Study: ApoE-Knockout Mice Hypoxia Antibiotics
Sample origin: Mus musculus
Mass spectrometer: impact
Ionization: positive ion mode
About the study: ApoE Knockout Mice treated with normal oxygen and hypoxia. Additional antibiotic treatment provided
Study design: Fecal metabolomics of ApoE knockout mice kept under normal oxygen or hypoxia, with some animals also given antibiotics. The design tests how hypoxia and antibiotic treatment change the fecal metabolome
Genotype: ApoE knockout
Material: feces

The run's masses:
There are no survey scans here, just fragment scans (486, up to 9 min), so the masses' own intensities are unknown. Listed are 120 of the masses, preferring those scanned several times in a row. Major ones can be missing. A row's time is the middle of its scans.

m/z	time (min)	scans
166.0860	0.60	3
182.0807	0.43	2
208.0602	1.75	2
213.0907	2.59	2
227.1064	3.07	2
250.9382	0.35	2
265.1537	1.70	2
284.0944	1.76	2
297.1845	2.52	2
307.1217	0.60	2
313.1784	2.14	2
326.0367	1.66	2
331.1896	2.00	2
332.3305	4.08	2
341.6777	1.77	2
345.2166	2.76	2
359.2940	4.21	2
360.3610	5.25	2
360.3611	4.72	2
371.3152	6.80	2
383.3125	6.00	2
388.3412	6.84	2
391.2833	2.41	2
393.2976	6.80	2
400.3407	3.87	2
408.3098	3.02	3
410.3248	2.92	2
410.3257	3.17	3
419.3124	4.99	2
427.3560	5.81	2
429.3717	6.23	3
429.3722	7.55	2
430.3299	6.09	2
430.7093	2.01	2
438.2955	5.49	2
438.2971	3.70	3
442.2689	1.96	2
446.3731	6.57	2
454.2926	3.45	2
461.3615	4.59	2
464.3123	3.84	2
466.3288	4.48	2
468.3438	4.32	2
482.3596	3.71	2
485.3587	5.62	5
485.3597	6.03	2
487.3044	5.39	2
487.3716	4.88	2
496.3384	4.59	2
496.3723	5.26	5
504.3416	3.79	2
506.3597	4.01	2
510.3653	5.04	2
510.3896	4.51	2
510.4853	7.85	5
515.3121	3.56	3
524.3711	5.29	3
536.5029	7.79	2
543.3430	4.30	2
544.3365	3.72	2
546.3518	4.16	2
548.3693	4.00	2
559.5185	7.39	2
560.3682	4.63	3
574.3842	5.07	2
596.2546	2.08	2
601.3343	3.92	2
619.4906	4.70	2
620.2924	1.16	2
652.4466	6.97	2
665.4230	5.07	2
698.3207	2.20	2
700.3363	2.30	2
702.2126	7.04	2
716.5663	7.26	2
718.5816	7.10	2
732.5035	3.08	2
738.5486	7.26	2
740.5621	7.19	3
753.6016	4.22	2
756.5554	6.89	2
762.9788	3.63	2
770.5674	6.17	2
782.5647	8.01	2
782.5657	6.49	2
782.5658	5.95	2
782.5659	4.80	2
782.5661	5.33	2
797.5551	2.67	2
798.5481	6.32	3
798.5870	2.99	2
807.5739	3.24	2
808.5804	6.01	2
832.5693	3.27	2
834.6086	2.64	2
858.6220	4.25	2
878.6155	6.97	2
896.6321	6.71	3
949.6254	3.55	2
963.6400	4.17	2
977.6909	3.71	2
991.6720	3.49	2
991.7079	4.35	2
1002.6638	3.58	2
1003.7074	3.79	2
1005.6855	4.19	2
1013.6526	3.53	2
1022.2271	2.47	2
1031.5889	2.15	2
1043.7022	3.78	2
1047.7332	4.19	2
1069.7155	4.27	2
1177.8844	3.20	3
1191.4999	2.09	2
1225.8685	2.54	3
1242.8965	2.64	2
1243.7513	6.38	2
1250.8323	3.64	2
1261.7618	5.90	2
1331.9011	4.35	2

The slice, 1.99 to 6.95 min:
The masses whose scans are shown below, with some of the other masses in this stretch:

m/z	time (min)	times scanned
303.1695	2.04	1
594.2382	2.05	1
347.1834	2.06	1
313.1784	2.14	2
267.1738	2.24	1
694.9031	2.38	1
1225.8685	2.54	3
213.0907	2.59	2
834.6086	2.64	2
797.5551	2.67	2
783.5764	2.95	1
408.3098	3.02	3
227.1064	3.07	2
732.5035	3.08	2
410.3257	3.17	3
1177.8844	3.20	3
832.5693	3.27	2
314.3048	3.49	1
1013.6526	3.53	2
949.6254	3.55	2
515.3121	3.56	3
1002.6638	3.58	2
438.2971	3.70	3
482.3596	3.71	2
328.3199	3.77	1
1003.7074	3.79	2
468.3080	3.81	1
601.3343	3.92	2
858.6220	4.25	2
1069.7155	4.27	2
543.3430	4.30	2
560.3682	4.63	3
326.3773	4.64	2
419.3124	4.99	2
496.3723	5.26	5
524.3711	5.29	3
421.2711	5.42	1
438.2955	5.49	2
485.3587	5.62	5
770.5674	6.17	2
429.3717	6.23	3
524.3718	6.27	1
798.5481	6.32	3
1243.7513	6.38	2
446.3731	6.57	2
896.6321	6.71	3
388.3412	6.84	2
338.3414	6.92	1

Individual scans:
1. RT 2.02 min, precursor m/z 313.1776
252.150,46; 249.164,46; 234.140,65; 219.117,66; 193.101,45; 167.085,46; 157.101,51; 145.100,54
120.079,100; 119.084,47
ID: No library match. No confident formula. By mass alone: 157.101 C12H13+, 145.100 C11H13+.

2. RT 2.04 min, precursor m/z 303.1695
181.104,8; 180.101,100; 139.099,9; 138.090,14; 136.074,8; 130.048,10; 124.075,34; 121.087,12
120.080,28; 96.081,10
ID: C17H23N2O3+; most likely C17H22N2O3 as [M+H]+. No structure assigned. Confidence 0.77.
Assigned peaks:
- 180.101 = C10H14NO2+
- 124.075 = C7H10NO+
- 121.087 = C8H11N+•
- 120.080 = C8H10N+
- 96.081 = C6H10N+

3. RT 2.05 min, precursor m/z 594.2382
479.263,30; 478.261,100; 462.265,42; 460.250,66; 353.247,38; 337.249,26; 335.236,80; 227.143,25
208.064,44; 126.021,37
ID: C26H44NO10S2+; most likely C26H43NO10S2 as [M+H]+. No structure assigned. Confidence 0.84. Class: Steroids and steroid derivatives.
Structure candidates for C26H43NO10S2 [M+H]+, most likely first:
- CC(CCC(=O)NCCS(=O)(=O)O)C1CCC2C3C(=O)CC4CC(OS(=O)(=O)O)CCC4(C)C3CC(O)C12C (in silico) (0.04)
- CC(CCC(=O)NCCS(=O)(=O)O)C1CCC2C3C(OS(=O)(=O)O)CC4CC(=O)CCC4(C)C3CC(O)C12C (in silico) (0.03)
- CC(CCC(=O)NCCS(=O)(=O)O)C1CCC2C3C(O)CC4CC(=O)CCC4(C)C3CC(OS(=O)(=O)O)C12C (in silico) (0.03)
- not listed (0.90)
Assigned peaks:
- 478.261 = C22H40NO10+
- 353.247 = C24H33O2+
- 335.236 = C24H31O+
- 208.064 = C7H14NO4S+
- 126.021 = C2H8NO3S+

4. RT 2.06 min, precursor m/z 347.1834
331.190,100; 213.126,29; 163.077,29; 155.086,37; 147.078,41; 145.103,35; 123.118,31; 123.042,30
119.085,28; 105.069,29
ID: Ion formula C20H27O5+; adduct and structure open. A better scan would help confirm this.

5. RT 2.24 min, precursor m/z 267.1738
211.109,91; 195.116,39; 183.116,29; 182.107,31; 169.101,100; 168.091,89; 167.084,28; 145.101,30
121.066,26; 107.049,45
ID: Tentative composition C19H23O+.

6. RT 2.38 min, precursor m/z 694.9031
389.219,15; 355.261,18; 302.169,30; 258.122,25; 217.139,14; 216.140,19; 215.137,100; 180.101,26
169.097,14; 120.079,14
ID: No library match. No confident formula. By mass alone: 169.097 C8H13N2O2+.

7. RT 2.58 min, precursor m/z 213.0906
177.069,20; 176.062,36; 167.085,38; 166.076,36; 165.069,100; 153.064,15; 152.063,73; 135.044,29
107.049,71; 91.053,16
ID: Tentative composition C14H13O2+. This spectrum alone may not be enough to confirm it. Confidence 0.77.
Assigned peaks:
- 177.069 = C14H9+ (2 H2O lost)
- 167.085 = C13H11+ (CH2O2 lost)
- 166.076 = C13H10+•
- 165.069 = C13H9+ (CH4O2 lost)
- 135.044 = C8H7O2+ (C6H6 lost)
- 107.049 = C7H7O+
- 91.053 = C7H7+

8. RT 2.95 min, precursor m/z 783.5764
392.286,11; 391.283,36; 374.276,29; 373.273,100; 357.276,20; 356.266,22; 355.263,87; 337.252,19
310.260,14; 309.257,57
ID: Tentative composition C48H79O8+. A better scan would help confirm this.

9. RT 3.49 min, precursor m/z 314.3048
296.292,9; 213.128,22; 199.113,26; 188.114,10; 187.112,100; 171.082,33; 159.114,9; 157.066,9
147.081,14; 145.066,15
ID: Tentative composition C19H40NO2+. Some main peaks are unassigned, so the spectrum may be mixed.

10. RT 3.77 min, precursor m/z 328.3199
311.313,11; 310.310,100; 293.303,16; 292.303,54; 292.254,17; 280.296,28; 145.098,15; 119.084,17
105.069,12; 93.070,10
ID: Tentative composition C20H42NO2+.

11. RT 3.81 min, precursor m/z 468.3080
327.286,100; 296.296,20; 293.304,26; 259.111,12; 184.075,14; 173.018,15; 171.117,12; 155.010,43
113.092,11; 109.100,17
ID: Ion formula C22H47NO7P+; adduct and structure open.

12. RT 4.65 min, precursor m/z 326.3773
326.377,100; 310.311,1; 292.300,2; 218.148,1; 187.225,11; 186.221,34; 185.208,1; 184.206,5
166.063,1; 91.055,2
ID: [M]+ of C22H48N; a weak lead is Didecyl-dimethylammonium, CCCCCCCCCC[N+](C)(C)CCCCCCCCCC or something close to it. Confidence 0.58. Class: Organonitrogen compounds.
Assigned peaks:
- 326.377 = C22H48N+ (precursor)
- 186.221 = C12H28N+
- 184.206 = C12H26N+

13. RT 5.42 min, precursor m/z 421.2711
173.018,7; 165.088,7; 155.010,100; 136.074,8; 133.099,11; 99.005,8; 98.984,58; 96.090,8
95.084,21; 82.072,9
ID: Tentative composition C21H42O6P+. Another ion of the same compound would help confirm this. Confidence 0.65.
Assigned peaks:
- 155.010 = C3H8O5P+
- 98.984 = H4O4P+
- 95.084 = C7H11+

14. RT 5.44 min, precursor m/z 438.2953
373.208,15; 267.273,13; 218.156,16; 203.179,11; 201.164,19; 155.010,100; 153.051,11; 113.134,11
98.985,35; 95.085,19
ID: Tentative composition C21H45NO6P+. A better scan would help confirm this. Confidence 0.76.
Assigned peaks:
- 203.179 = C15H23+
- 155.010 = C3H8O5P+
- 95.085 = C7H11+

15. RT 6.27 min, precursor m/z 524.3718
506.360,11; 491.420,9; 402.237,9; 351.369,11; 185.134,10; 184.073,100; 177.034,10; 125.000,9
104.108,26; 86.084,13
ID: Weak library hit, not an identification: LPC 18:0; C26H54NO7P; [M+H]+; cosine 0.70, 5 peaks. No confident formula. Precursor loses H2O to 506.360.

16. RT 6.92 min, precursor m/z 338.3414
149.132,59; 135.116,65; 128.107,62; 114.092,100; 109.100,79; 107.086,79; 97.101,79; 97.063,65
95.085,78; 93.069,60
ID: Ion formula C22H44NO+; adduct and structure open. Confidence 1.00. Class: Fatty Acyls.
Assigned peaks:
- 149.132 = C11H17+
- 135.116 = C10H15+
- 128.107 = C7H14NO+
- 109.100 = C8H13+
- 107.086 = C8H11+
- 97.101 = C7H13+
- 95.085 = C7H11+
- 93.069 = C7H9+

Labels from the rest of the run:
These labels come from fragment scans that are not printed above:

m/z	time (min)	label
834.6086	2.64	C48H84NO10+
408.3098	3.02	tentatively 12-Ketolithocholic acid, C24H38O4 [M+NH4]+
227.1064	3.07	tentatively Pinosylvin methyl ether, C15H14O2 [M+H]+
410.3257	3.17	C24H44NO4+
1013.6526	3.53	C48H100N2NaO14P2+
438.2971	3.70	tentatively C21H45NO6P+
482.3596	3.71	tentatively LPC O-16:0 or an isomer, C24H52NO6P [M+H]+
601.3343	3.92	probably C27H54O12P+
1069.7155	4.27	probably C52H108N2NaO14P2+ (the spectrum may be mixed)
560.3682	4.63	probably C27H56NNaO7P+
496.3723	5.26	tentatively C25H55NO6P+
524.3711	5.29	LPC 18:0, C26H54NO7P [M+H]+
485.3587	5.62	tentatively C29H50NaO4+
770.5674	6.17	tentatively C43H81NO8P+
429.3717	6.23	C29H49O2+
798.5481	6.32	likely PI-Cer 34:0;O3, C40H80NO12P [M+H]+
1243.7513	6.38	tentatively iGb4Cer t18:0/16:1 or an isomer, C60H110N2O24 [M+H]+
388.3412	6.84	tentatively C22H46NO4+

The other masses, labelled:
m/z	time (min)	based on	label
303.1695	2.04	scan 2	probably C17H22N2O3 [M+H]+
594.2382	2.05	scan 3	probably C26H43NO10S2 [M+H]+
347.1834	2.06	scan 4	probably C20H27O5+
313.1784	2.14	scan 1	unknown
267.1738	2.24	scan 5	tentatively C19H23O+
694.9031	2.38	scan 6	unknown
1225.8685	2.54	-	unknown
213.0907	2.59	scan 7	tentatively C14H13O2+
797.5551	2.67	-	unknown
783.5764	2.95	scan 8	tentatively C48H79O8+
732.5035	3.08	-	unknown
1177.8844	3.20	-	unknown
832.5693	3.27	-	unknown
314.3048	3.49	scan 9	tentatively C19H40NO2+ (the spectrum may be mixed)
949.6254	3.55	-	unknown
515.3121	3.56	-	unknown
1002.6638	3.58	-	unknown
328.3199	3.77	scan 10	tentatively C20H42NO2+
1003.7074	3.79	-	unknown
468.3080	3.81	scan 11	probably C22H47NO7P+
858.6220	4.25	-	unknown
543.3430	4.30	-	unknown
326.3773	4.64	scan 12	tentatively Didecyl-dimethylammonium or an isomer, C22H48N [M]+, usually a lab contaminant
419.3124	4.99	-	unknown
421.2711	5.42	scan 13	tentatively C21H42O6P+
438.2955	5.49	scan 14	tentatively C21H45NO6P+
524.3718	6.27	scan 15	unknown
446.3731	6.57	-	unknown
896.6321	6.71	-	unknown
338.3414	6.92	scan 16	C22H44NO+